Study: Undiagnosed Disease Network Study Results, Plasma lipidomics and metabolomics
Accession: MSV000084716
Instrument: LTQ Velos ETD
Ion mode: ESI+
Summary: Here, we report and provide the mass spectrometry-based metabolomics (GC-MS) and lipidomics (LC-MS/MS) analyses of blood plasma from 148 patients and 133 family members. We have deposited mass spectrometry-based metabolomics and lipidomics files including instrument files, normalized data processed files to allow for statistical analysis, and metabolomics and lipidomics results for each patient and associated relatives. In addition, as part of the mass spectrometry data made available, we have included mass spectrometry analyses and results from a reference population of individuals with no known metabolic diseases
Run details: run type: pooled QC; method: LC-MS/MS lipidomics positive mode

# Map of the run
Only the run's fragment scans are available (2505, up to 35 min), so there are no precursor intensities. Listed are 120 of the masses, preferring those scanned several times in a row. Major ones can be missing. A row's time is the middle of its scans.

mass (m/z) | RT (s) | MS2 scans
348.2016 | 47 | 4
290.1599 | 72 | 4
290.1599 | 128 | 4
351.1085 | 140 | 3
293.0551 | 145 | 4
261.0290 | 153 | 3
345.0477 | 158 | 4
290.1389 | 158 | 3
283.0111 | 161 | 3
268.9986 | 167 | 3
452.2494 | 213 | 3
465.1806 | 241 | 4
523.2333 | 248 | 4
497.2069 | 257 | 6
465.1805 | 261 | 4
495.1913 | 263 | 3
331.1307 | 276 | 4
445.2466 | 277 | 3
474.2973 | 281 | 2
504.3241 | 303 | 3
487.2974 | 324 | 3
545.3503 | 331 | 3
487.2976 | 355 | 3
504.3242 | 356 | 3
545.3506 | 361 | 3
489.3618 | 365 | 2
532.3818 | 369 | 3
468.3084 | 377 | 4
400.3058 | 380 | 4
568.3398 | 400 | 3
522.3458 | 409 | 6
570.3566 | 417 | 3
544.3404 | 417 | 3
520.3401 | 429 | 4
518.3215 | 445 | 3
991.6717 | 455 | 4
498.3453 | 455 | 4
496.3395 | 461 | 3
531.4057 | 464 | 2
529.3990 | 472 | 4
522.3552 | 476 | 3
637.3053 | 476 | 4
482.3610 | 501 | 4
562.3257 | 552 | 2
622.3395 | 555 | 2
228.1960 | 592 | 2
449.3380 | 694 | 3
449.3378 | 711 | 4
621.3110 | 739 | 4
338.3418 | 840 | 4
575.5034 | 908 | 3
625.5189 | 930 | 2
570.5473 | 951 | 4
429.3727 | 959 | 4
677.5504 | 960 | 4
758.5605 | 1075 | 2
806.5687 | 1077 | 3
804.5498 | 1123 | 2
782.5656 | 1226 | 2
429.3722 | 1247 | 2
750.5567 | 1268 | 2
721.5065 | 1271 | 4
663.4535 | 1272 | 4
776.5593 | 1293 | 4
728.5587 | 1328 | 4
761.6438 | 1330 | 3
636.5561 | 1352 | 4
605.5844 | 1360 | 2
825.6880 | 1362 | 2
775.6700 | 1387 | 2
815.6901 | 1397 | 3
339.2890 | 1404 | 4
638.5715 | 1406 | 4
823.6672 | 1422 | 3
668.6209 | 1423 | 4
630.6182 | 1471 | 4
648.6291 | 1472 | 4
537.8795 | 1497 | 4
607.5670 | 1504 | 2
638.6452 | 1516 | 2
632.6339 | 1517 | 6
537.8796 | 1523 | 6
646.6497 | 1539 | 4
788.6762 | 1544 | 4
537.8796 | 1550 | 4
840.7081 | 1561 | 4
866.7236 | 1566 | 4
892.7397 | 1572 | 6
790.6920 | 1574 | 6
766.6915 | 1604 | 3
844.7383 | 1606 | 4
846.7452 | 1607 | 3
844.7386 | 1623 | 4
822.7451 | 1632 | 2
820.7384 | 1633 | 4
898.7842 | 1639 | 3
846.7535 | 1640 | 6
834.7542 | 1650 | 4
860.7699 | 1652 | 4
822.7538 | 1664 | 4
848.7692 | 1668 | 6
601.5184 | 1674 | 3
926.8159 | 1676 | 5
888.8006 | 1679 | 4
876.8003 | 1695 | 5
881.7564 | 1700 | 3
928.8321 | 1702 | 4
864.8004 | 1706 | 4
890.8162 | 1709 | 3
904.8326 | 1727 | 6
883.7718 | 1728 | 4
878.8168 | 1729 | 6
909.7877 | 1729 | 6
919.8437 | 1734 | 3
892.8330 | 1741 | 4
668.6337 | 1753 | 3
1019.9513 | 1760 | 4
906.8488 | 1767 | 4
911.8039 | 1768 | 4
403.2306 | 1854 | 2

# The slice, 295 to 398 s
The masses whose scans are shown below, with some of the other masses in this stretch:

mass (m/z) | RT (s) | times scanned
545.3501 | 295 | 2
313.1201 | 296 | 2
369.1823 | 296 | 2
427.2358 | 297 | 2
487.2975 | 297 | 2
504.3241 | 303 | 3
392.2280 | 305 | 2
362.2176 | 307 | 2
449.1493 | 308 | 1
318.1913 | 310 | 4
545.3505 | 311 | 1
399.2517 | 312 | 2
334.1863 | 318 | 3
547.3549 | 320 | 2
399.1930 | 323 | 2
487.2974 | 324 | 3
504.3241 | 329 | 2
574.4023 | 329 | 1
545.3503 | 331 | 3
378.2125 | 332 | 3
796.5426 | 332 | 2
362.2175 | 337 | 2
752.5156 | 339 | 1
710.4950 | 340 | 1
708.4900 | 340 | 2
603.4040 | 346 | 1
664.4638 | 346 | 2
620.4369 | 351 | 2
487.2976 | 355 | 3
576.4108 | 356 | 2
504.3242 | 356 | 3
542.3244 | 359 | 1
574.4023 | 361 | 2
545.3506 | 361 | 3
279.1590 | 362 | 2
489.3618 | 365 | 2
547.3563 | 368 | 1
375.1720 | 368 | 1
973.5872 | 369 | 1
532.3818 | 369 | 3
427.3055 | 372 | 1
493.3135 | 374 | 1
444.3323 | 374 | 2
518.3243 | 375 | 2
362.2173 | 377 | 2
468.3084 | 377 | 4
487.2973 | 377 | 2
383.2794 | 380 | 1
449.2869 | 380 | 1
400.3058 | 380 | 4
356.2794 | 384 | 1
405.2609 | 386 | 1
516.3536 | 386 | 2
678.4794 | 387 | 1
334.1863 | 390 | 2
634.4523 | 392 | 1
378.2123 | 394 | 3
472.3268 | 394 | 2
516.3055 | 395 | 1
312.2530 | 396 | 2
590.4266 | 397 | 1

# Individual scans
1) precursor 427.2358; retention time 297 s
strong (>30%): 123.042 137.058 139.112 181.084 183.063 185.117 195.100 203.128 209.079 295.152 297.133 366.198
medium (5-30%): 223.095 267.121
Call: Fragments with one fitting formula: 139.112 C9H15O+. No formula scored well. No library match.

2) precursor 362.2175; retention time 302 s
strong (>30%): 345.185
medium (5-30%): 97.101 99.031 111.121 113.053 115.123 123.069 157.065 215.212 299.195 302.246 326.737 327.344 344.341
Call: Ion formula C17H32NO7+; adduct and structure open. A better scan would help confirm this.

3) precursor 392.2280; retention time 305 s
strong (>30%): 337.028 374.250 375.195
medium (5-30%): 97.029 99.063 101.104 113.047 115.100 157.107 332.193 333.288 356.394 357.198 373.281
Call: Ion formula probably C18H34NO8+. A better scan would help confirm this. Much of the strong signal is not assigned to this ion.

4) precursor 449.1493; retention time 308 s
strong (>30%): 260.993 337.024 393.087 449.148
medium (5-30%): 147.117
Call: Mass differences fit C4H8 to 393.087. Fragments with one fitting formula: 147.117 C11H15+. Formula candidates: C19H31O8P2+ 0.37. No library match.

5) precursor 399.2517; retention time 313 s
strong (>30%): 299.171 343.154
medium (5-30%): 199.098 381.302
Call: Ion formula C18H40O7P+; adduct and structure open. A better scan would help confirm this. Much of the strong signal is not assigned to this ion.

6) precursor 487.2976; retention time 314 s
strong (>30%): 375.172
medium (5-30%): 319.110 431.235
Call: Tentatively CC(C)(C)c1cc2c(c(C(C)(C)C)c1)OP(=O)(O)Oc1c(cc(C(C)(C)C)cc1C(C)(C)C)C2 (C29H43O4P, [M+H]+). (p = 0.54). Likely class: Organic phosphoric acids and derivatives.
Possible structures for C29H43O4P [M+H]+ (probability): CC(C)(C)c1cc2c(c(C(C)(C)C)c1)OP(=O)(O)Oc1c(cc(C(C)(C)C)cc1C(C)(C)C)C2, p=54%; CC(C)(C)c1ccc2c(C(C)(C)C)c1Cc1c(C(C)(C)C)ccc(c1C(C)(C)C)OP(=O)(O)O2, p=4%; COP1(=O)Oc2c(cc(C(C)(C)C)cc2C(C)(C)C)-c2cc(C(C)(C)C)cc(C(C)(C)C)c2O1, p=4%; CC(C)(C)c1cc2c(c(C(C)(C)C)c1)Cc1c(cc(C(C)(C)C)cc1C(C)(C)C)OP(=O)(O)O2, p=4%; other, p=34%
Fragment ions: 431.235: C25H36O4P+; 375.172: C21H28O4P+; 319.110: C17H20O4P+

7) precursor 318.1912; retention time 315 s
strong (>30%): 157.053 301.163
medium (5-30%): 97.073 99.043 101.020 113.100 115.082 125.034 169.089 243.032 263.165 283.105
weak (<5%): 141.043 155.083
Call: Ion formula C15H28NO6+; adduct and structure open. A better scan would help confirm this.

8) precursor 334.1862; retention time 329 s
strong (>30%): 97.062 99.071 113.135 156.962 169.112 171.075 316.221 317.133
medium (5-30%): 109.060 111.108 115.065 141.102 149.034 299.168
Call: Ion formula C15H28NO7+; adduct and structure open. A better scan would help confirm this. Much of the strong signal is not assigned to this ion.

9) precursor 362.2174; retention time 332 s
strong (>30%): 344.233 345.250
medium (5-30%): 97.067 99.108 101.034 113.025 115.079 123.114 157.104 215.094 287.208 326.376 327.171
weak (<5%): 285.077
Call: Ion formula C17H32NO7+; adduct and structure open. A better scan would help confirm this. Much of the strong signal is not assigned to this ion.

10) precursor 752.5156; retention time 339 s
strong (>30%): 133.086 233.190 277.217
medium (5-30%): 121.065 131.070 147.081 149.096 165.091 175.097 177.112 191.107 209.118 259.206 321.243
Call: Tentatively CC(C)(C)CC(C)(C)c1ccc(OCCOCCOCCOCCOCCOCCOCCOCCOCCOCCOCCOCCO)cc1 or a related isomer (C38H70O13, [M+NH4]+). (p = 0.51).
Possible structures for C38H70O13 [M+NH4]+ (probability): CC(C)(C)CC(C)(C)c1ccc(OCCOCCOCCOCCOCCOCCOCCOCCOCCOCCOCCOCCO)cc1, p=42%; CCCCCCCCc1ccc(OCCOCCOCCOCCOCCOCCOCCOCCOCCOCCOCCOCCO)cc1, p=17%; other, p=41%
Fragment ions: 321.243: C20H33O3+; 277.217: C18H29O2+; 259.206: C18H27O+; 233.190: C16H25O+; 209.118: C12H17O3+; 191.107: C12H15O2+; 177.112: C8H17O4+; 175.097: C8H15O4+; 165.091: C10H13O2+; 149.096: C10H13O+; 147.081: C10H11O+; 133.086: C6H13O3+; 131.070: C6H11O3+; 121.065: C8H9O+

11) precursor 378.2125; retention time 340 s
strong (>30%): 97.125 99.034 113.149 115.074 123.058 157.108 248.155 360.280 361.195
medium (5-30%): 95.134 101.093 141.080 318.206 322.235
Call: Fragments with one fitting formula: 157.108 C6H13N4O+. No formula scored well. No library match.

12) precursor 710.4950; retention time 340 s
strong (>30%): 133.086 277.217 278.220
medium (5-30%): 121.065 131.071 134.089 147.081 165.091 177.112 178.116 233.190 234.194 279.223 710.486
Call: Ion formula probably C36H70NO12+. What was isolated is the M+2 isotope of that ion. (p = 0.60)

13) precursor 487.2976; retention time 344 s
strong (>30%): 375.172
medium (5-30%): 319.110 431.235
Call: Tentatively CC(C)(C)c1cc2c(c(C(C)(C)C)c1)OP(=O)(O)Oc1c(cc(C(C)(C)C)cc1C(C)(C)C)C2 (C29H43O4P, [M+H]+). (p = 0.54). Likely class: Organic phosphoric acids and derivatives.
Possible structures for C29H43O4P [M+H]+ (probability): CC(C)(C)c1cc2c(c(C(C)(C)C)c1)OP(=O)(O)Oc1c(cc(C(C)(C)C)cc1C(C)(C)C)C2, p=54%; CC(C)(C)c1ccc2c(C(C)(C)C)c1Cc1c(C(C)(C)C)ccc(c1C(C)(C)C)OP(=O)(O)O2, p=4%; COP1(=O)Oc2c(cc(C(C)(C)C)cc2C(C)(C)C)-c2cc(C(C)(C)C)cc(C(C)(C)C)c2O1, p=4%; CC(C)(C)c1cc2c(c(C(C)(C)C)c1)Cc1c(cc(C(C)(C)C)cc1C(C)(C)C)OP(=O)(O)O2, p=4%; other, p=34%
Fragment ions: 431.235: C25H36O4P+; 375.172: C21H28O4P+; 319.110: C17H20O4P+

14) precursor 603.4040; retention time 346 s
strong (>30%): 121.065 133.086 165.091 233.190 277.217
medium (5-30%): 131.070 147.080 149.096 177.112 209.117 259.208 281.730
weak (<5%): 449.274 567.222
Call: Formula candidates: C39H55O5+ 0.71. If right, neutral C39H54O5, [M+H]+. Under C39H55O5+: fragments: 277.217 C18H29O2+, 233.190 C16H25O+, 209.117 C12H17O3+, 165.091 C10H13O2+, 149.096 C10H13O+, 147.080 C10H11O+, 131.070 C6H11O3+, 121.065 C8H9O+. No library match.

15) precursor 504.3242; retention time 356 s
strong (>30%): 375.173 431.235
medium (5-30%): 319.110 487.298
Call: Elutes with scan 13, and the two masses fit one molecule, C29H43O4P, as [M+H]+ there and [M+NH4]+ here. The ion is then C29H47NO4P+.
Possible structures for C29H43O4P [M+NH4]+ (probability): CC(C)(C)c1cc2c(c(C(C)(C)C)c1)OP(=O)(O)Oc1c(cc(C(C)(C)C)cc1C(C)(C)C)C2, p=47%; other, p=53%
Fragment ions: 487.298: C29H44O4P+; 431.235: C25H36O4P+; 375.173: C21H28O4P+; 319.110: C17H20O4P+

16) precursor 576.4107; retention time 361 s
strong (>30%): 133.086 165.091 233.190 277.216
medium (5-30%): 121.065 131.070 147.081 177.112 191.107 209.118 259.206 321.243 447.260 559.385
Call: Tentatively Anapoe-X-114, CC(C)(C)CC(C)(C)c1ccc(OCCOCCOCCOCCOCCOCCOCCOCCO)cc1 (C30H54O9, [M+NH4]+). (p = 0.61). Likely class: Benzene and substituted derivatives.
Possible structures for C30H54O9 [M+NH4]+ (probability): Anapoe-X-114, CC(C)(C)CC(C)(C)c1ccc(OCCOCCOCCOCCOCCOCCOCCOCCO)cc1, p=61%; other, p=39%
Fragment ions: 559.385: C30H55O9+; 447.260: C22H39O9+; 277.216: C18H29O2+; 259.206: C18H27O+; 233.190: C16H25O+; 209.118: C12H17O3+; 191.107: C12H15O2+; 177.112: C8H17O4+; 165.091: C10H13O2+; 147.081: C10H11O+; 133.086: C6H13O3+; 131.070: C6H11O3+; 121.065: C8H9O+

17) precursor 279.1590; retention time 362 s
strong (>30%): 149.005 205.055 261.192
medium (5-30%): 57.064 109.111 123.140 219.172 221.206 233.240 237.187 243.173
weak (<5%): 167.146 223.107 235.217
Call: Ion formula C16H23O4+; adduct and structure open. A better scan would help confirm this. Much of the strong signal is not assigned to this ion.

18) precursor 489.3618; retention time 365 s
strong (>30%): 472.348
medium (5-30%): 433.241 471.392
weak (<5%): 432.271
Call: Ion formula probably C26H50NO7+. What was isolated is the M+1 isotope of that ion.

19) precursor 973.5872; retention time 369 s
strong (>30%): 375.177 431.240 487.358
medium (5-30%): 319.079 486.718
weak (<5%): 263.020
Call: Ion formula probably C58H87O8P2+. A better scan would help confirm this. (p = 0.81).
Fragment ions: 487.358: C34H47O2+

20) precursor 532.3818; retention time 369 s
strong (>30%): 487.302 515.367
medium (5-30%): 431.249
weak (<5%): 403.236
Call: Ion formula C28H54NO8+; adduct and structure open. A better scan would help confirm this. Much of the strong signal is not assigned to this ion.

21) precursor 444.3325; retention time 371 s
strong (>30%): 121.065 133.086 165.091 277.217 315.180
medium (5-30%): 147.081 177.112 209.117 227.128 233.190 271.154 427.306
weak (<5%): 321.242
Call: Likely CC(C)(C)CC(C)(C)c1ccc(OCCOCCOCCOCCOCCO)cc1 (C24H42O6, [M+NH4]+). (p = 0.71). Likely class: Benzene and substituted derivatives.
Possible structures for C24H42O6 [M+NH4]+ (probability): CC(C)(C)CC(C)(C)c1ccc(OCCOCCOCCOCCOCCO)cc1, p=71%; CCCCCC(C)(C)c1ccc(OCCOCCOCCOCCOCCO)cc1, p=4%; other, p=25%
Fragment ions: 427.306: C24H43O6+; 315.180: C16H27O6+; 271.154: C14H23O5+; 233.190: C16H25O+; 227.128: C12H19O4+; 209.117: C12H17O3+; 165.091: C10H13O2+; 147.081: C10H11O+; 121.065: C8H9O+

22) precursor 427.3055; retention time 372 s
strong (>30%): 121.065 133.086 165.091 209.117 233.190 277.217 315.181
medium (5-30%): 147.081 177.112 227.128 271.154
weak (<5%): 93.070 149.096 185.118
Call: Elutes with scan 21, and together they fit one molecule, C24H42O6, as [M+NH4]+ there and [M+H]+ here. Tentatively CC(C)(C)CC(C)(C)c1ccc(OCCOCCOCCOCCOCCO)cc1 (C24H42O6, [M+H]+). (p = 0.69). Likely class: Benzene and substituted derivatives.
Possible structures for C24H42O6 [M+H]+ (probability): CC(C)(C)CC(C)(C)c1ccc(OCCOCCOCCOCCOCCO)cc1, p=69%; CCCCCC(C)(C)c1ccc(OCCOCCOCCOCCOCCO)cc1, p=4%; other, p=27%
Fragment ions: 315.181: C16H27O6+; 277.217: C18H29O2+; 271.154: C14H23O5+; 233.190: C16H25O+; 227.128: C12H19O4+; 209.117: C12H17O3+; 165.091: C10H13O2+; 149.096: C10H13O+; 147.081: C10H11O+; 121.065: C8H9O+

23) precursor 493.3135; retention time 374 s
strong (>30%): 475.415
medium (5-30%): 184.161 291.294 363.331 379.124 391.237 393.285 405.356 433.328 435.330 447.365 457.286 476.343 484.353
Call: Ion formula C26H46NaO7+; adduct and structure open. This ion alone may not settle the call.

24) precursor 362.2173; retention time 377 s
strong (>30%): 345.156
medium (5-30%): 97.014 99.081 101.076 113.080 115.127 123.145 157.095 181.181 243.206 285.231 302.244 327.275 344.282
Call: Ion formula C17H32NO7+; adduct and structure open. A better scan would help confirm this.

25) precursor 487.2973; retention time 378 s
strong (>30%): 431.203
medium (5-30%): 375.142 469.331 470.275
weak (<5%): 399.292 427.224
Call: Ion formula probably C29H44O4P+. A better scan would help confirm this. Much of the strong signal is not assigned to this ion.

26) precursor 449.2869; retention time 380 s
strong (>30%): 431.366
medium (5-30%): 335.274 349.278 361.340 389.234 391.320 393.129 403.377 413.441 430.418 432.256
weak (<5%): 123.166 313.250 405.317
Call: Ion formula probably C24H42NaO6+. This ion alone may not settle the call.

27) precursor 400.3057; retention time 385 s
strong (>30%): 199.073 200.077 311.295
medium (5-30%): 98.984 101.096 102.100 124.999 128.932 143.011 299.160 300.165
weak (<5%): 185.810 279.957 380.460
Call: Ion formula probably C22H42NO5+. A better scan would help confirm this. Much of the strong signal is not assigned to this ion.

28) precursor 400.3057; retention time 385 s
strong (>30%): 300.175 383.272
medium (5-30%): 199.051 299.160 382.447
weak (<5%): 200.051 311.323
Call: Ion formula C22H42NO5+; adduct and structure open. A better scan would help confirm this. Much of the strong signal is not assigned to this ion.

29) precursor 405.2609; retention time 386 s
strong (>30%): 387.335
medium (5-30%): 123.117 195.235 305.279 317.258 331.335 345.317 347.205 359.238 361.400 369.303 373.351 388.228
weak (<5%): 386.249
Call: Ion formula probably C22H38NaO5+. This ion alone may not settle the call.

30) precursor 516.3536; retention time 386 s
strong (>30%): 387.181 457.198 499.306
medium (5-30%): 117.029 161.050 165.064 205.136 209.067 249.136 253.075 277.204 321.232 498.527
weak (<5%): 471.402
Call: Ion formula probably C27H50NO8+. A better scan would help confirm this. Much of the strong signal is not assigned to this ion.

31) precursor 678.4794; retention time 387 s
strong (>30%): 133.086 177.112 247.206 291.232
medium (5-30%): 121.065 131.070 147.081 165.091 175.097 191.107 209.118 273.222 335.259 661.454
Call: Tentatively CCCCCCCCCc1ccc(OCCOCCOCCOCCOCCOCCOCCOCCOCCOCCO)cc1 or a related isomer (C35H64O11, [M+NH4]+). (p = 0.53). Likely class: Phenol ethers.
Possible structures for C35H64O11 [M+NH4]+ (probability): CCCCCCCCCc1ccc(OCCOCCOCCOCCOCCOCCOCCOCCOCCOCCO)cc1, p=34%; CC(C)CC(C)CC(C)c1ccc(OCCOCCOCCOCCOCCOCCOCCOCCOCCOCCO)cc1, p=6%; CCC(C)CCC(CC)c1ccc(OCCOCCOCCOCCOCCOCCOCCOCCOCCOCCO)cc1, p=6%; CCCCCCC(C)(C)c1ccc(OCCOCCOCCOCCOCCOCCOCCOCCOCCOCCO)cc1, p=4%; CC(C)CCCCCCc1ccc(OCCOCCOCCOCCOCCOCCOCCOCCOCCOCCO)cc1, p=3%; other, p=47%
Fragment ions: 661.454: C35H65O11+; 335.259: C21H35O3+; 291.232: C19H31O2+; 273.222: C19H29O+; 247.206: C17H27O+; 209.118: C12H17O3+; 191.107: C12H15O2+; 177.112: C8H17O4+; 175.097: C8H15O4+; 165.091: C10H13O2+; 147.081: C10H11O+; 133.086: C6H13O3+; 131.070: C6H11O3+; 121.065: C8H9O+

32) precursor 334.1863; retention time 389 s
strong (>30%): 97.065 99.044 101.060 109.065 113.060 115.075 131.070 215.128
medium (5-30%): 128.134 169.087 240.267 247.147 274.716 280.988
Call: Likely formula C15H24O7 ([M+NH4]+, ion C15H28NO7+). A better scan would help confirm this. (p = 0.73).
Fragment ions: 215.128: C11H19O4+; 169.087: C9H13O3+; 131.070: C6H11O3+; 115.075: C6H11O2+; 113.060: C6H9O2+; 109.065: C7H9O+; 101.060: C5H9O2+; 99.044: C5H7O2+; 97.065: C6H9O+

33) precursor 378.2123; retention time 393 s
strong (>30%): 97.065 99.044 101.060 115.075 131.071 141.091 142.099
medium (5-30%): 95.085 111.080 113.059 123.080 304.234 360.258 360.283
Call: Ion formula probably C17H32NO8+. This spectrum alone may not be enough to confirm it. (p = 0.66).
Fragment ions: 141.091: C8H13O2+; 131.071: C6H11O3+; 123.080: C8H11O+; 115.075: C6H11O2+; 111.080: C7H11O+; 101.060: C5H9O2+; 99.044: C5H7O2+; 97.065: C6H9O+; 95.085: C7H11+

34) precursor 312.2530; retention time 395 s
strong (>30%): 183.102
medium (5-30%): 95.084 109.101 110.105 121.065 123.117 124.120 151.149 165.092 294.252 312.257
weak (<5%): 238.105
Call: Likely NP-40, CC(C)(C)CC(C)(C)c1ccc(OCCOCCO)cc1 (C18H30O3, [M+NH4]+). (p = 0.73).
Possible structures for C18H30O3 [M+NH4]+ (probability): NP-40, CC(C)(C)CC(C)(C)c1ccc(OCCOCCO)cc1, p=73%; other, p=27%
Fragment ions: 312.257: C18H34NO3+ (precursor); 183.102: C10H15O3+; 165.092: C10H13O2+; 151.149: C11H19+; 123.117: C9H15+; 121.065: C8H9O+; 109.101: C8H13+

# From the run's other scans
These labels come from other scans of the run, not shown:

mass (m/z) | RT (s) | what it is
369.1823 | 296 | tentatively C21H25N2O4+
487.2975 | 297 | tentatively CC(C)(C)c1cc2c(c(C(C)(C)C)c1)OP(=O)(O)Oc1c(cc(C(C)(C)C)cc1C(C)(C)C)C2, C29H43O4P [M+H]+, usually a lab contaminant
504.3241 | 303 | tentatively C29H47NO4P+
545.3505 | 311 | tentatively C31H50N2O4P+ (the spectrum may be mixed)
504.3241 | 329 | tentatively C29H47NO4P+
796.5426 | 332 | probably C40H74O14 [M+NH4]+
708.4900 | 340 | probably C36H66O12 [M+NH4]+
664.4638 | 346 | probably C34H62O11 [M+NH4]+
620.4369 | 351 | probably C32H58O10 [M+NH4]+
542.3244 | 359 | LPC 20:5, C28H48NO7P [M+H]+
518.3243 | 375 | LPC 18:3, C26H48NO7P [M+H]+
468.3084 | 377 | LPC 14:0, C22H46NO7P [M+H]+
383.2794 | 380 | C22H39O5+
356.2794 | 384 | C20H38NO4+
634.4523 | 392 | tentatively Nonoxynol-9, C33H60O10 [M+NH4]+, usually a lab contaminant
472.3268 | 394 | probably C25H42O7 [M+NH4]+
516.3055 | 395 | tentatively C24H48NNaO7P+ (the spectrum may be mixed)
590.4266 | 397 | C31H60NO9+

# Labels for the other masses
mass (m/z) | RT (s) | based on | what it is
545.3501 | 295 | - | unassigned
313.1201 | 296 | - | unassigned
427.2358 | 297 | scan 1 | unassigned
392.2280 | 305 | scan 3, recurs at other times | tentatively C18H34NO8+ (the spectrum may be mixed) (perhaps background, or a peak's tail)
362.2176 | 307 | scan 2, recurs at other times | probably C17H32NO7+ (perhaps background, or a peak's tail)
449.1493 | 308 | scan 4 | unassigned
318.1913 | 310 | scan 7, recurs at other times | probably C15H28NO6+ (perhaps background, or a peak's tail)
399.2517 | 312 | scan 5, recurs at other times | probably C18H40O7P+ (the spectrum may be mixed) (perhaps background, or a peak's tail)
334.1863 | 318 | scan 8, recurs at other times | probably C15H28NO7+ (the spectrum may be mixed) (perhaps background, or a peak's tail)
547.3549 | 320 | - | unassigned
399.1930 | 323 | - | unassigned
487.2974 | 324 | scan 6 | tentatively CC(C)(C)c1cc2c(c(C(C)(C)C)c1)OP(=O)(O)Oc1c(cc(C(C)(C)C)cc1C(C)(C)C)C2, C29H43O4P [M+H]+, usually a lab contaminant
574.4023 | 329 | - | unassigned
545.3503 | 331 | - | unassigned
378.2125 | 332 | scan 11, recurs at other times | unassigned (perhaps background, or a peak's tail)
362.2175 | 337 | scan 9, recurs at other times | probably C17H32NO7+ (the spectrum may be mixed) (perhaps background, or a peak's tail)
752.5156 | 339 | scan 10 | tentatively CC(C)(C)CC(C)(C)c1ccc(OCCOCCOCCOCCOCCOCCOCCOCCOCCOCCOCCOCCO)cc1 or an isomer, C38H70O13 [M+NH4]+, usually a lab contaminant
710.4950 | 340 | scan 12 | perhaps an isotope peak of C36H70NO12+
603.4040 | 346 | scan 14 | unassigned
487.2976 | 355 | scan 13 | tentatively CC(C)(C)c1cc2c(c(C(C)(C)C)c1)OP(=O)(O)Oc1c(cc(C(C)(C)C)cc1C(C)(C)C)C2, C29H43O4P [M+H]+, usually a lab contaminant
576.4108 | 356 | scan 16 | tentatively Anapoe-X-114, C30H54O9 [M+NH4]+, usually a lab contaminant
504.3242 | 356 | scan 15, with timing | probably [M+NH4]+ of the molecule that gives 487.2976 (C29H43O4P), usually a lab contaminant
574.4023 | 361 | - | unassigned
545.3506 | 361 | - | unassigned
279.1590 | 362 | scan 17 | probably C16H23O4+ (the spectrum may be mixed)
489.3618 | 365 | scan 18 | perhaps an isotope peak of C26H50NO7+
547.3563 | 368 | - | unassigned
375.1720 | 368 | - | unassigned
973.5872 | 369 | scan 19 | tentatively C58H87O8P2+
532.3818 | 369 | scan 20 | probably C28H54NO8+ (the spectrum may be mixed)
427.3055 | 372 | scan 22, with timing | probably [M+H]+ of the molecule that gives 444.3323 (likely CC(C)(C)CC(C)(C)c1ccc(OCCOCCOCCOCCOCCO)cc1), usually a lab contaminant
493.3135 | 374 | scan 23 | probably C26H46NaO7+
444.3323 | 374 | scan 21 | likely CC(C)(C)CC(C)(C)c1ccc(OCCOCCOCCOCCOCCO)cc1, C24H42O6 [M+NH4]+, usually a lab contaminant
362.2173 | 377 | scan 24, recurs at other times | probably C17H32NO7+ (perhaps background, or a peak's tail)
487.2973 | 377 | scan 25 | tentatively C29H44O4P+ (the spectrum may be mixed)
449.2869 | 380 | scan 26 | tentatively C24H42NaO6+
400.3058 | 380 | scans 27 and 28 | tentatively C22H42NO5+ (the spectrum may be mixed)
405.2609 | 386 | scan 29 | tentatively C22H38NaO5+
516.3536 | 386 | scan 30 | tentatively C27H50NO8+ (the spectrum may be mixed)
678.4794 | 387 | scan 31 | tentatively CCCCCCCCCc1ccc(OCCOCCOCCOCCOCCOCCOCCOCCOCCOCCO)cc1 or an isomer, C35H64O11 [M+NH4]+, usually a lab contaminant
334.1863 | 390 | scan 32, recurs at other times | probably C15H24O7 [M+NH4]+ (perhaps background, or a peak's tail)
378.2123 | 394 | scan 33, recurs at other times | tentatively C17H32NO8+ (perhaps background, or a peak's tail)
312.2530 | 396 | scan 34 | likely NP-40, C18H30O3 [M+NH4]+, usually a lab contaminant

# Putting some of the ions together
- At 355 s, 2 masses probably come from one molecule, tentatively CC(C)(C)c1cc2c(c(C(C)(C)C)c1)OP(=O)(O)Oc1c(cc(C(C)(C)C)cc1C(C)(C)C)C2 (C29H43O4P), usually a lab contaminant: 487.2976 [M+H]+ and 504.3242 [M+NH4]+.
- At 374 s, 2 masses probably come from one molecule, likely CC(C)(C)CC(C)(C)c1ccc(OCCOCCOCCOCCOCCO)cc1 (C24H42O6), usually a lab contaminant: 444.3323 [M+NH4]+ and 427.3055 [M+H]+.